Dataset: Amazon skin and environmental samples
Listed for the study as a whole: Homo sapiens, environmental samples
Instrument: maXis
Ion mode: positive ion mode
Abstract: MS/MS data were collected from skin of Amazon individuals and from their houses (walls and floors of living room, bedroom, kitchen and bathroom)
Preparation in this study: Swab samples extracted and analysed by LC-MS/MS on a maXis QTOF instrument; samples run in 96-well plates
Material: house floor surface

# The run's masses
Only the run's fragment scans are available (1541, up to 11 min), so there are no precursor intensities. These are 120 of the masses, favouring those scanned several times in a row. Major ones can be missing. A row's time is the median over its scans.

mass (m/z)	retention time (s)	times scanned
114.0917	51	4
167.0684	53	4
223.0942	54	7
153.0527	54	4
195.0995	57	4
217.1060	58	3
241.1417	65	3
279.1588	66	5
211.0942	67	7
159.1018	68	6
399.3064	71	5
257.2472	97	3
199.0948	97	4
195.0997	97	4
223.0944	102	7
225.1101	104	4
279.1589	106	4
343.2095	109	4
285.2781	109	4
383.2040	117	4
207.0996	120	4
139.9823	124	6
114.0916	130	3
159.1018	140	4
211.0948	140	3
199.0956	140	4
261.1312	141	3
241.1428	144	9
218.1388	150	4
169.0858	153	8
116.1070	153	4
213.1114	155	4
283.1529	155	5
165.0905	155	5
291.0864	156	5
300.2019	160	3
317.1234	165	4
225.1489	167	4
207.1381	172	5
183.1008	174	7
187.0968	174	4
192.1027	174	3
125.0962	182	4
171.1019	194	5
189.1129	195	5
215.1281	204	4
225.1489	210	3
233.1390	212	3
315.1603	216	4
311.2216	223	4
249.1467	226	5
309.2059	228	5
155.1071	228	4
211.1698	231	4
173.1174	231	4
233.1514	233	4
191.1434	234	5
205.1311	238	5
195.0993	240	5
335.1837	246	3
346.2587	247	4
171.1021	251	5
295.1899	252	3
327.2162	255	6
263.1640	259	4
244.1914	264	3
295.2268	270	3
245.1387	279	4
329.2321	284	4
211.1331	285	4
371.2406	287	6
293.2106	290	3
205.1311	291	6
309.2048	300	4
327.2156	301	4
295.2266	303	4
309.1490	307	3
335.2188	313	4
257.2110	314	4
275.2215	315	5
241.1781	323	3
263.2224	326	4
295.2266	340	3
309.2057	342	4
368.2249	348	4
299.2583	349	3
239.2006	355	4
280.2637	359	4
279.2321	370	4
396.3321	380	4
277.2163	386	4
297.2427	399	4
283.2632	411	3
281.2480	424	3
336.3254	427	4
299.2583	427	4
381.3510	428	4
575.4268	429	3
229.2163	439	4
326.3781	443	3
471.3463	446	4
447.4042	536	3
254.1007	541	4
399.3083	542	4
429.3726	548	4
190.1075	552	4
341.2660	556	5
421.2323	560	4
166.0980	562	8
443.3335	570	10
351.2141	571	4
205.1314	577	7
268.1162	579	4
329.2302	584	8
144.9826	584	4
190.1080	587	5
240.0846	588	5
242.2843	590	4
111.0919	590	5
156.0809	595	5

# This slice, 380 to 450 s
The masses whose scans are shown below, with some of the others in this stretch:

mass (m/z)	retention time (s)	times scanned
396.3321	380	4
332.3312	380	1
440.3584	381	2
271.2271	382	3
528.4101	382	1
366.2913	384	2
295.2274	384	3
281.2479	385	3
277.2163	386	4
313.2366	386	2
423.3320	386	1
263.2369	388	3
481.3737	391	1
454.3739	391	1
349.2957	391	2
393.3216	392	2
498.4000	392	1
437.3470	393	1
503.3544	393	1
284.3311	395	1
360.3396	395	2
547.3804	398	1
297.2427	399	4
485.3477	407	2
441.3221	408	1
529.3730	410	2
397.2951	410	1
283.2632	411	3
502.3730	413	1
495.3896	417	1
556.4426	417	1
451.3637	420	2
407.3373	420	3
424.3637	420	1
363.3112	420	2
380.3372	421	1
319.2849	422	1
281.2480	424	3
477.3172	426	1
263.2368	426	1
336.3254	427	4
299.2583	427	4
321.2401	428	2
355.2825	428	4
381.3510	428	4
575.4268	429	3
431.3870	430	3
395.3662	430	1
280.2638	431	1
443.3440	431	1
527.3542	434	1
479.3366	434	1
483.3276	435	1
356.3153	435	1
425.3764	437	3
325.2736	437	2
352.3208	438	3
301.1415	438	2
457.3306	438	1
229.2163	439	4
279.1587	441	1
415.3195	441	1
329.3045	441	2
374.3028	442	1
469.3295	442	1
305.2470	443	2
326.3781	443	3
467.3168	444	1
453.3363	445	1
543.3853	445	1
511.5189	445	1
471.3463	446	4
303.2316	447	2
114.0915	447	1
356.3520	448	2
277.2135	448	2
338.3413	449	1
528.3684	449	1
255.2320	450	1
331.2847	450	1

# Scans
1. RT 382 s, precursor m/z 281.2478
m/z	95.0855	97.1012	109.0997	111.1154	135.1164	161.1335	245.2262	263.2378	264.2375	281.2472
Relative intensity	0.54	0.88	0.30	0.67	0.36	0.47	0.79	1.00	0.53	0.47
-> Composition C18H33O2+; not identified further.

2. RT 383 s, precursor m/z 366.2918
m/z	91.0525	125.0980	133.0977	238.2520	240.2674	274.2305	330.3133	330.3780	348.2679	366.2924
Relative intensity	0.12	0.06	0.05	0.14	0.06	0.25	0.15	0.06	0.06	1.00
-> Best ion formula, uncertain: C23H41ClN+.

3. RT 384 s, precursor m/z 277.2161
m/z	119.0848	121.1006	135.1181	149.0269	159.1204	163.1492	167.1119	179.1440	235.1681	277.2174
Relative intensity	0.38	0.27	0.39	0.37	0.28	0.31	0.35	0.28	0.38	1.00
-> Composition C18H29O2+; not identified further.

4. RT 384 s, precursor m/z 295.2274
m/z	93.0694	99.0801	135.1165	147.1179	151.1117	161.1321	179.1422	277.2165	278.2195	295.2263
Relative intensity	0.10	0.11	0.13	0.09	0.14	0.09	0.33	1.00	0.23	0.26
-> [M+H]+ of C18H30O3. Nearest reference: FA 18:3;O; the fit is partial. Compound class: fatty acid.
Peaks: m/z 93.0694 C7H9+; m/z 99.0801 C6H11O+ (C12H20O2 lost); m/z 135.1165 C10H15+ (C8H16O3 lost); m/z 147.1179 C11H15+ (C7H16O3 lost); m/z 151.1117 C10H15O+ (C8H16O2 lost); m/z 161.1321 C12H17+ (C6H14O3 lost); m/z 179.1422 C12H19O+ (C6H12O2 lost); m/z 277.2165 C18H29O2+ (H2O lost); m/z 295.2263 C18H31O3+ precursor

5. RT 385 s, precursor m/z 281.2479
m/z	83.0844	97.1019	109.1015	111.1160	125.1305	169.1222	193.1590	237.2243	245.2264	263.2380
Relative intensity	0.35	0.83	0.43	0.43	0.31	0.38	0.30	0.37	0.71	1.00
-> Ion C18H33O2+, likely [M+H]+ of C18H32O2; structure open. Class: Fatty Acyls.
Peaks: m/z 97.1019 C7H13+ (C11H20O2 lost); m/z 109.1015 C8H13+ (C10H20O2 lost); m/z 111.1160 C8H15+ (C10H18O2 lost); m/z 169.1222 C10H17O2+ (C8H16 lost); m/z 193.1590 C13H21O+ (C5H12O lost); m/z 245.2264 C18H29+ (2 H2O lost); m/z 263.2380 C18H31O+ (H2O lost)

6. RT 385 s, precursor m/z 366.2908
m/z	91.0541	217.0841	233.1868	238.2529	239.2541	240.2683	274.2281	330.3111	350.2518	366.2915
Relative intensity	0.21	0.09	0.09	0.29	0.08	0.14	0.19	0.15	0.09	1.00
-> Small ions: 91.0541 C7H7+. Possible markers: 91.0541 (benzyl or tropylium).

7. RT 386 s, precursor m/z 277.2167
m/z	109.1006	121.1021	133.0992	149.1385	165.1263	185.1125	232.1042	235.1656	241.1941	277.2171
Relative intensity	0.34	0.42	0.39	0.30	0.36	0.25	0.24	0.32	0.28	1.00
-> Elutes with scan 4, and together they fit one molecule, C18H30O3, as [M+H]+ there and [M+H-H2O]+ here. That would make the ion C18H29O2+.

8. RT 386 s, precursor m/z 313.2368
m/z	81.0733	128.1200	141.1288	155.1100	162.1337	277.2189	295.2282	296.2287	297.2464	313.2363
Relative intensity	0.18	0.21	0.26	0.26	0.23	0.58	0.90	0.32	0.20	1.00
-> Best ion formula, uncertain: C18H33O4+. Some main peaks are unassigned, so the spectrum may be mixed.

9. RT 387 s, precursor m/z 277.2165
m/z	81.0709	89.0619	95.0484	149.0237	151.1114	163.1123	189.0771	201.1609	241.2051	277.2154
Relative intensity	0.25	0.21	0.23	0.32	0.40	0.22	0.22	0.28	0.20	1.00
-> Elutes with scan 4, and the two masses fit one molecule, C18H30O3, as [M+H]+ there and [M+H-H2O]+ here. So this ion is probably C18H29O2+.

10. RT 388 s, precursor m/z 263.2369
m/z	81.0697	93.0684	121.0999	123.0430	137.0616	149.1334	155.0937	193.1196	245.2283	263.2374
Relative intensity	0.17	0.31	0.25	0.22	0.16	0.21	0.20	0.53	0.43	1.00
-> Composition C18H31O+; not identified further.

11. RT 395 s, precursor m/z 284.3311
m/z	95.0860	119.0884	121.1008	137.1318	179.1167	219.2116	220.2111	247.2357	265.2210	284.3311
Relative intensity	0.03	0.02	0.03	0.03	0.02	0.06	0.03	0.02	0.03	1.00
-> No confident match or formula.

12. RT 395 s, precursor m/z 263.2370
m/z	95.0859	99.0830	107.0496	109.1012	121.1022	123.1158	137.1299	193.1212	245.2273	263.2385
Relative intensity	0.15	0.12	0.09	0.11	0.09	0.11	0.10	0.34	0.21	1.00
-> Composition C18H31O+; not identified further.

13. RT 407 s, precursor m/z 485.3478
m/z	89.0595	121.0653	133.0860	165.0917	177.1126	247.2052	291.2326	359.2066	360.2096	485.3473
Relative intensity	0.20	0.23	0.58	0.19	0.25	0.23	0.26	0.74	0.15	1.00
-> [M+H]+ of C27H48O7; a weak lead is CCCCCCCCCc1ccc(OCCOCCOCCOCCOCCOCCO)cc1 or something close to it. Class: Benzene and substituted derivatives.
Possible structures for C27H48O7 [M+H]+ (probability): CCCCCCCCCc1ccc(OCCOCCOCCOCCOCCOCCO)cc1 (11%); CCCCCCC(C)(C)c1ccc(OCCOCCOCCOCCOCCOCCO)cc1 (11%); something else (78%)
Peaks: m/z 121.0653 C8H9O+; m/z 165.0917 C10H13O2+; m/z 247.2052 C17H27O+; m/z 291.2326 C19H31O2+ (C8H18O5 lost); m/z 359.2066 C18H31O7+ (C9H18 lost); m/z 485.3473 C27H49O7+ precursor

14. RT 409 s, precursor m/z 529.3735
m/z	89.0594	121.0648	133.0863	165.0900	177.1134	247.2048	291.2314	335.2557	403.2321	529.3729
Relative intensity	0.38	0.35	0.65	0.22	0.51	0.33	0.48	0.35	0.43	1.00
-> Ion C29H53O8+, likely [M+H]+ of C29H52O8; structure open.
Possible structures for C29H52O8 [M+H]+ (probability): CCCCCCC(C)(C)c1ccc(OCCOCCOCCOCCOCCOCCOCCO)cc1 (9%); CCCCCCCCCc1ccc(OCCOCCOCCOCCOCCOCCOCCO)cc1 (8%); something else (83%)
Peaks: m/z 121.0648 C8H9O+; m/z 165.0900 C10H13O2+; m/z 247.2048 C17H27O+; m/z 291.2314 C19H31O2+; m/z 403.2321 C20H35O8+ (C9H18 lost); m/z 529.3729 C29H53O8+ precursor

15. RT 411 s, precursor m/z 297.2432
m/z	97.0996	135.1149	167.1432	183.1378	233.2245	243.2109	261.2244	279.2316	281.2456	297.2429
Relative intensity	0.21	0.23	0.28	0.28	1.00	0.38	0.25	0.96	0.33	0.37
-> Composition C18H33O3+; not identified further. This scan alone may not settle the call.

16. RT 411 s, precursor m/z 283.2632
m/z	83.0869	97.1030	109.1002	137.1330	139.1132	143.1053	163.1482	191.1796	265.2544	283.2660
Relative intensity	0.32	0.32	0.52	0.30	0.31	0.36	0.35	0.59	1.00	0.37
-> Composition C18H35O2+; not identified further. This scan alone may not settle the call.

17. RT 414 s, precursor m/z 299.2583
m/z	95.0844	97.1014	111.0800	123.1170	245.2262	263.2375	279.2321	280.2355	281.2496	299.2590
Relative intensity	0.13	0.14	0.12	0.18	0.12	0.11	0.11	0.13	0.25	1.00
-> Ion C18H35O3+, likely [M+H]+ of C18H34O3; structure open.

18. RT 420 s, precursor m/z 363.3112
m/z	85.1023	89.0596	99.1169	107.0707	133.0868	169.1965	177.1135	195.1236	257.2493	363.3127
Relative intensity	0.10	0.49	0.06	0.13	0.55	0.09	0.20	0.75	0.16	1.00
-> [M+H]+ of C20H42O5; a weak lead is 3,6,9,12-Tetraoxatetracosan-1-ol, CCCCCCCCCCCCOCCOCCOCCOCCO or something close to it. Class: Organooxygen compounds.
Possible structures for C20H42O5 [M+H]+ (probability): 3,6,9,12-Tetraoxatetracosan-1-ol, CCCCCCCCCCCCOCCOCCOCCOCCO (40%); something else (60%)
Peaks: m/z 99.1169 C7H15+; m/z 107.0707 C4H11O3+; m/z 195.1236 C8H19O5+ (C12H24 lost); m/z 363.3127 C20H43O5+ precursor

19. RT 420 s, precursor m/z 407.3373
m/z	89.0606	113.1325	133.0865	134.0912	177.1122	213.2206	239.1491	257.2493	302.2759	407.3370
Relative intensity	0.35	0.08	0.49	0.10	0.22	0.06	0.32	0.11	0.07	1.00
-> [M+H]+ of C22H46O6; a weak lead is Laureth-5, CCCCCCCCCCCCOCCOCCOCCOCCOCCO or something close to it. Class: Organooxygen compounds.
Peaks: m/z 113.1325 C8H17+; m/z 213.2206 C14H29O+ (C8H18O5 lost); m/z 239.1491 C10H23O6+ (C12H24 lost); m/z 407.3370 C22H47O6+ precursor

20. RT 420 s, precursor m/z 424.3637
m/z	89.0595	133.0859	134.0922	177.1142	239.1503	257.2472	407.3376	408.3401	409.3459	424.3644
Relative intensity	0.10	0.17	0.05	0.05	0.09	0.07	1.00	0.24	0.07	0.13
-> Comes out with scan 19, and together they fit one molecule, C22H46O6, as [M+H]+ there and [M+NH4]+ here. Likely Laureth-5, CCCCCCCCCCCCOCCOCCOCCOCCOCCO or a close isomer (C22H46O6, [M+NH4]+). Class: Organooxygen compounds.
Peaks: m/z 239.1503 C10H23O6+ (C12H27N lost); m/z 407.3376 C22H47O6+ (NH3 lost); m/z 424.3644 C22H50NO6+ precursor

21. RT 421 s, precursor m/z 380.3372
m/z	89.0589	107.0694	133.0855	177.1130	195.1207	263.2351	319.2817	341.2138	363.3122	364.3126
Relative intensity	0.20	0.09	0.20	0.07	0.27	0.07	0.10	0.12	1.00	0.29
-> Comes out with scan 18, and together they fit one molecule, C20H42O5, as [M+H]+ there and [M+NH4]+ here. Likely 3,6,9,12-Tetraoxatetracosan-1-ol, CCCCCCCCCCCCOCCOCCOCCOCCO or a close isomer (C20H42O5, [M+NH4]+). This scan alone may not settle the call.
Peaks: m/z 107.0694 C4H11O3+; m/z 363.3122 C20H43O5+ (NH3 lost)

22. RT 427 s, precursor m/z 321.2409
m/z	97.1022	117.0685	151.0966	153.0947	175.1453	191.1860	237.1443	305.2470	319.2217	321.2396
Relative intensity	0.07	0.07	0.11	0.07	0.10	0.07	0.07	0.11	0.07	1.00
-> This mass peaks at the same time as that of scan 17, and together they fit one molecule, C18H34O3, as [M+H]+ there and [M+Na]+ here. So this ion is probably C18H34NaO3+.

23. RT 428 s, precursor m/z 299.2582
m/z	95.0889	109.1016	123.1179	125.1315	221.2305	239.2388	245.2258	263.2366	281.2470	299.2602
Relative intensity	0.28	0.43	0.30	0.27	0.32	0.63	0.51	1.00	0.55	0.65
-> Ion C18H35O3+, likely [M+H]+ of C18H34O3; structure open.

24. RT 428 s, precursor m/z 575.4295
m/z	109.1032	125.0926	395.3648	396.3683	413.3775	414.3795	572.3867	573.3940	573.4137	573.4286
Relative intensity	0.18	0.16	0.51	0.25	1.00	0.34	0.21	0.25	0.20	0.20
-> Best ion formula, uncertain: C35H59O6+.

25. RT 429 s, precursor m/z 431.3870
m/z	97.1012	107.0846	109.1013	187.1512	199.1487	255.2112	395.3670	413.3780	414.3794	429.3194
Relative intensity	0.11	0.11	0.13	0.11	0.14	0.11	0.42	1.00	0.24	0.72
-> Best ion formula, uncertain: C29H51O2+.
Peaks: m/z 97.1012 C7H13+; m/z 107.0846 C8H11+; m/z 109.1013 C8H13+; m/z 199.1487 C15H19+; m/z 395.3670 C29H47+ (2 H2O lost); m/z 413.3780 C29H49O+ (H2O lost)

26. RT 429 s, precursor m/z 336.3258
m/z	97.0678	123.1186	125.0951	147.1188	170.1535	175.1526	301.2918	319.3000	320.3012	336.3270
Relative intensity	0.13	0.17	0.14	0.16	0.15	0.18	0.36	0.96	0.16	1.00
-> A weak lead: FA 22:2 amide, C22H41NO, [M+H]+. This scan alone may not settle the call.
Peaks: m/z 125.0951 C8H13O+; m/z 170.1535 C10H20NO+ (C12H22 lost); m/z 319.3000 C22H39O+ (NH3 lost); m/z 336.3270 C22H42NO+ precursor

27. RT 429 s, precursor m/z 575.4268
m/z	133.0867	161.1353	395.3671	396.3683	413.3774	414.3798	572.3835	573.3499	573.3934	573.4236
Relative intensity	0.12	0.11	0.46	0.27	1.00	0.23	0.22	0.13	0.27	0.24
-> Small ions: 133.0867 C6H13O3+.

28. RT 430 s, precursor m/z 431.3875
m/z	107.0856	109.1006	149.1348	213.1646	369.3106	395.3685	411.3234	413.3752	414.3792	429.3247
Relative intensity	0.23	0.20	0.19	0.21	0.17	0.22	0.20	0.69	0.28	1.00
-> Composition C29H51O2+; not identified further. This scan alone may not settle the call. Some main peaks are unassigned, so the spectrum may be mixed.

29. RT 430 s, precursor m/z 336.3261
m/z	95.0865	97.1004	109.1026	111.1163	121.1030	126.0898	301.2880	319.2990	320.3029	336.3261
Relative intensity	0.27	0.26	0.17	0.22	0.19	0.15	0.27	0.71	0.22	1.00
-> Best ion formula, uncertain: C22H42NO+. This scan alone may not settle the call.

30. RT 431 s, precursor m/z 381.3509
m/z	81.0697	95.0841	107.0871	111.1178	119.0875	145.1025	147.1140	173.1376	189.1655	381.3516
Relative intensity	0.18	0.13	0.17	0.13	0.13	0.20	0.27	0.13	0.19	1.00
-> Best ion formula, uncertain: C28H45+. This scan alone may not settle the call.

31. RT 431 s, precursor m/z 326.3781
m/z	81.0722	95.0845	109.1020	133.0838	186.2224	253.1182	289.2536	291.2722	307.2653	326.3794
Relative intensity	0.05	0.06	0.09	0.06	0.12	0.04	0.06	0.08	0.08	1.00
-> Best ion formula, uncertain: C22H48N+.

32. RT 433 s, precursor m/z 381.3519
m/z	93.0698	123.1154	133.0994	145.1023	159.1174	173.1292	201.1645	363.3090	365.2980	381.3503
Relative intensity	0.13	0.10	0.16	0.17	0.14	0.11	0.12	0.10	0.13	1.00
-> Best ion formula, uncertain: C28H45+.

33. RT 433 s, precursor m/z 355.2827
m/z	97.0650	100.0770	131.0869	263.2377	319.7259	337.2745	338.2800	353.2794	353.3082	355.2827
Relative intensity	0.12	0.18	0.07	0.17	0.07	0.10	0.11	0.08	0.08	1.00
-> Best ion formula, uncertain: C21H39O4+. This scan alone may not settle the call.

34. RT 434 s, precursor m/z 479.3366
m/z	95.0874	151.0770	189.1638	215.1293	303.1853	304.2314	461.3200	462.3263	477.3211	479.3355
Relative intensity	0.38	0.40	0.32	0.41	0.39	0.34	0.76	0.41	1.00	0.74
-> Best ion formula, uncertain: C28H47O6+.

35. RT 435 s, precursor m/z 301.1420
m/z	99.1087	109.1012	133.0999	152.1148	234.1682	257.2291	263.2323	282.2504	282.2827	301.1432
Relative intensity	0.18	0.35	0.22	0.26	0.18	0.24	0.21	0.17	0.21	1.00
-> Best ion formula, uncertain: C16H22NaO4+. This scan alone may not settle the call. Some main peaks are unassigned, so the spectrum may be mixed.

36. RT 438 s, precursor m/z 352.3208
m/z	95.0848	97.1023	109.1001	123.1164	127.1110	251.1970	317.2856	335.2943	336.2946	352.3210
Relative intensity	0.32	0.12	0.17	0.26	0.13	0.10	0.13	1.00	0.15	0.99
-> Best ion formula, uncertain: C22H42NO2+.
Peaks: m/z 95.0848 C7H11+; m/z 123.1164 C9H15+; m/z 127.1110 C8H15O+; m/z 317.2856 C22H37O+ (H2O + NH3 lost); m/z 335.2943 C22H39O2+ (NH3 lost); m/z 352.3210 C22H42NO2+ precursor

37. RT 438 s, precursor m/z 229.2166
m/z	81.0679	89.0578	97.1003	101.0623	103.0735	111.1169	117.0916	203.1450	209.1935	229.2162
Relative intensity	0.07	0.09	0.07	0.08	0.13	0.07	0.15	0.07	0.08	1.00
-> Composition C14H29O2+; not identified further.

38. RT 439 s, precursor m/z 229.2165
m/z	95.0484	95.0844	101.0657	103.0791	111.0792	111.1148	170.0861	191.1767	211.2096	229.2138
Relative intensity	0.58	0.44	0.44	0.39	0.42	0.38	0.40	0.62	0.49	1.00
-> Unknown.

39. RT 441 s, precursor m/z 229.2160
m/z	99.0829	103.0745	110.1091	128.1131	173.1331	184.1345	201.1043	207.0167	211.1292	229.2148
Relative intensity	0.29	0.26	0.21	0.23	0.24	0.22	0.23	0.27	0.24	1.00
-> Best ion formula, uncertain: C14H29O2+. Some main peaks are unassigned, so the spectrum may be mixed.

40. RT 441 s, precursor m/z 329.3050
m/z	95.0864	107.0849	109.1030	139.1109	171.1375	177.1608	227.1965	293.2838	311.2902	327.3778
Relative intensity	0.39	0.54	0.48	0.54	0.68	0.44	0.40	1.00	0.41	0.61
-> Composition C20H41O3+; not identified further. Some main peaks are unassigned, so the spectrum may be mixed.

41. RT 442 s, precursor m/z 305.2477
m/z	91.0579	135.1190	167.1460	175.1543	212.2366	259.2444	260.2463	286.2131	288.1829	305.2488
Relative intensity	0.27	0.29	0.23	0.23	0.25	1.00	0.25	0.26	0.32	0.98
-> Composition C20H33O2+; not identified further. Some main peaks are unassigned, so the spectrum may be mixed.

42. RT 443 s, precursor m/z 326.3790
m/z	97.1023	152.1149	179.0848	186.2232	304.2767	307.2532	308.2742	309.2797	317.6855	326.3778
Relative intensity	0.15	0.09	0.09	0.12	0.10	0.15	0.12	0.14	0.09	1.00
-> Best ion formula, uncertain: C22H48N+.

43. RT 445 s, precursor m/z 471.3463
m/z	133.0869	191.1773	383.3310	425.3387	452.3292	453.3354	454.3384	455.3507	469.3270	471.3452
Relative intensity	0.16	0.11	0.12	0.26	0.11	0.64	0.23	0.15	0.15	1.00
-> Best ion formula, uncertain: C30H47O4+.

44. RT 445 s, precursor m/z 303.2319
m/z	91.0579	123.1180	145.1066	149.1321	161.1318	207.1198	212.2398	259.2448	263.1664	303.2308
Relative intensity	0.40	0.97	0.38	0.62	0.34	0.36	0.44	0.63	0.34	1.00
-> Composition C20H31O2+; not identified further. Some main peaks are unassigned, so the spectrum may be mixed.

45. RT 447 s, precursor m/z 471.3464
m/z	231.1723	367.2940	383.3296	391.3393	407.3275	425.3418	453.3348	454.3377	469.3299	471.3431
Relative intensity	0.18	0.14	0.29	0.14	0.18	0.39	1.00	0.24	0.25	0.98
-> Mass differences fit H2O to 453.3348, CH2O2 to 425.3418. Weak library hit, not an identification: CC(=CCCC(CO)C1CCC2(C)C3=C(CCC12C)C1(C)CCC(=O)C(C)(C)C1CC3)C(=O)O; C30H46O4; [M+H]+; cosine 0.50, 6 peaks.

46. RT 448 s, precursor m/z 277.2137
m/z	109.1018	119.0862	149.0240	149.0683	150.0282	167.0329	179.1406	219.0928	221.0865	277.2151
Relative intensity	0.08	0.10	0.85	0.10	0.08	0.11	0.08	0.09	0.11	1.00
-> Best ion formula, uncertain: C16H30NaO2+. This ion alone may not settle the call. Some main peaks are unassigned, so the spectrum may be mixed.

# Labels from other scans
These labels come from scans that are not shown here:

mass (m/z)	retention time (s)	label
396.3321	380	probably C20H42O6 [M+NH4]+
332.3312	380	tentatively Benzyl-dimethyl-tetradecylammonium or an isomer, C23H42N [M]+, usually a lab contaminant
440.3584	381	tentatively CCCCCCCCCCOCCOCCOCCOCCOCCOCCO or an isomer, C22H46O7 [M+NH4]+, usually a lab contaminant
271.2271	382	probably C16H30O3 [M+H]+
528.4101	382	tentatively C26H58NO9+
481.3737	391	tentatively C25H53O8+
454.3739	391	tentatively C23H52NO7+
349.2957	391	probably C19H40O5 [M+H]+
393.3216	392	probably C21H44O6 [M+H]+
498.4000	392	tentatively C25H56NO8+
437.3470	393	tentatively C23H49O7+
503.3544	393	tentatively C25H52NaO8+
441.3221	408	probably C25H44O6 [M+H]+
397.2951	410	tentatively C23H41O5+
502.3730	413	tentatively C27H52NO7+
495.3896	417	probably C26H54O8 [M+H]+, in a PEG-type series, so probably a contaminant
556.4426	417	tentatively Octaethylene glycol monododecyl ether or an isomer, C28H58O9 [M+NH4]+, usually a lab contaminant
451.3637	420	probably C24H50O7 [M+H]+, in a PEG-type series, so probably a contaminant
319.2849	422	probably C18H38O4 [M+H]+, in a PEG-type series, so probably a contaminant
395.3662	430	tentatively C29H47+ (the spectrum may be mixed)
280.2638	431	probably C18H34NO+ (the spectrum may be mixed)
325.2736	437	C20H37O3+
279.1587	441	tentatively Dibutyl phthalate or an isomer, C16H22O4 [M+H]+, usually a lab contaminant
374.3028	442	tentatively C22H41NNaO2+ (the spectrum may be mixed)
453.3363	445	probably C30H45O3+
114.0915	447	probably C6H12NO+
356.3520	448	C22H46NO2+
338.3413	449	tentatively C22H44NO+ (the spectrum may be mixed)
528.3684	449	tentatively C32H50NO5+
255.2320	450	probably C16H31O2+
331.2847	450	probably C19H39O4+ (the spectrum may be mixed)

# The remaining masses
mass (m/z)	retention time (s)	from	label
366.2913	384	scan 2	tentatively C23H41ClN+
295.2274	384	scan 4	tentatively FA 18:3;O or an isomer, C18H30O3 [M+H]+
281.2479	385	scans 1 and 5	probably C18H32O2 [M+H]+
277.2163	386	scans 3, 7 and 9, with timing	probably [M+H-H2O]+ of the molecule that gives 295.2274 (tentatively FA 18:3;O or an isomer)
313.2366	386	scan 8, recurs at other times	tentatively C18H33O4+ (the spectrum may be mixed) (perhaps background, or a peak's tail)
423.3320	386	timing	probably [M+H]+ of the molecule that gives 440.3584 (tentatively CCCCCCCCCCOCCOCCOCCOCCOCCOCCO or an isomer), usually a lab contaminant
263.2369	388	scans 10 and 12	probably C18H31O+
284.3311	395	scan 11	unknown
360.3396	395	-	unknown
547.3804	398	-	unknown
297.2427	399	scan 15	probably C18H33O3+
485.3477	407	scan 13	tentatively CCCCCCCCCc1ccc(OCCOCCOCCOCCOCCOCCO)cc1 or an isomer, C27H48O7 [M+H]+, usually a lab contaminant
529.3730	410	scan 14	probably C29H52O8 [M+H]+
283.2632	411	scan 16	probably C18H35O2+
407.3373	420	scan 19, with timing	probably [M+H]+ of the molecule that gives 424.3637 (likely Laureth-5 or an isomer), usually a lab contaminant
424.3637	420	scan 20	likely Laureth-5 or an isomer, C22H46O6 [M+NH4]+, usually a lab contaminant
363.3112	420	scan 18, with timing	probably [M+H]+ of the molecule that gives 380.3372 (likely 3,6,9,12-Tetraoxatetracosan-1-ol or an isomer), usually a lab contaminant
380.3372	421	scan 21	likely 3,6,9,12-Tetraoxatetracosan-1-ol or an isomer, C20H42O5 [M+NH4]+, usually a lab contaminant
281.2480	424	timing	probably [M+H-H2O]+ of the molecule that gives 299.2583 (C18H34O3)
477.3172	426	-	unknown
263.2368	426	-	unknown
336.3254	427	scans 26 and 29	tentatively FA 22:2 amide, C22H41NO [M+H]+, usually a lab contaminant
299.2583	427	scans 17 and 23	probably C18H34O3 [M+H]+
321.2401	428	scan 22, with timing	probably [M+Na]+ of the molecule that gives 299.2583 (C18H34O3)
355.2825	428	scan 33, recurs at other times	tentatively C21H39O4+ (perhaps background, or a peak's tail)
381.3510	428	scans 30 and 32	tentatively C28H45+
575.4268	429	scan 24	tentatively C35H59O6+
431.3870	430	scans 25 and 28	tentatively C29H51O2+
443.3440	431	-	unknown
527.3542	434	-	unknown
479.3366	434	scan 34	tentatively C28H47O6+
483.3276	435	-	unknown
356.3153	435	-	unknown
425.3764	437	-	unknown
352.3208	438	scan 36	tentatively C22H42NO2+
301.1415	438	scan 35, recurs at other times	tentatively C16H22NaO4+ (the spectrum may be mixed) (perhaps background, or a peak's tail)
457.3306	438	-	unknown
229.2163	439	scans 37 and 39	probably C14H29O2+
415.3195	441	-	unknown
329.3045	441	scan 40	probably C20H41O3+ (the spectrum may be mixed)
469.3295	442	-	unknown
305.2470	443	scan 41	probably C20H33O2+ (the spectrum may be mixed)
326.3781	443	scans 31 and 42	tentatively C22H48N+
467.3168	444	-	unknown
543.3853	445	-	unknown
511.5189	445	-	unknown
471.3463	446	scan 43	tentatively C30H47O4+
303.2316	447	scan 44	probably C20H31O2+ (the spectrum may be mixed)
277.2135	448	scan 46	tentatively C16H30NaO2+ (the spectrum may be mixed)

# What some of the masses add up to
- At 381 s, 2 masses probably come from one molecule, tentatively CCCCCCCCCCOCCOCCOCCOCCOCCOCCO or an isomer (C22H46O7), usually a lab contaminant: 440.3584 [M+NH4]+ and 423.3320 [M+H]+.
- At 384 s, 2 masses probably come from one molecule, tentatively FA 18:3;O or an isomer (C18H30O3): 295.2274 [M+H]+ and 277.2163 [M+H-H2O]+.
- At 420 s, 2 masses probably come from one molecule, likely Laureth-5 or an isomer (C22H46O6), usually a lab contaminant: 424.3637 [M+NH4]+ and 407.3373 [M+H]+.
- At 421 s, 2 masses probably come from one molecule, likely 3,6,9,12-Tetraoxatetracosan-1-ol or an isomer (C20H42O5), usually a lab contaminant: 380.3372 [M+NH4]+ and 363.3112 [M+H]+.
- At 427 s, 3 masses probably come from one molecule, C18H34O3: 299.2583 [M+H]+, 321.2401 [M+Na]+ and 281.2480 [M+H-H2O]+.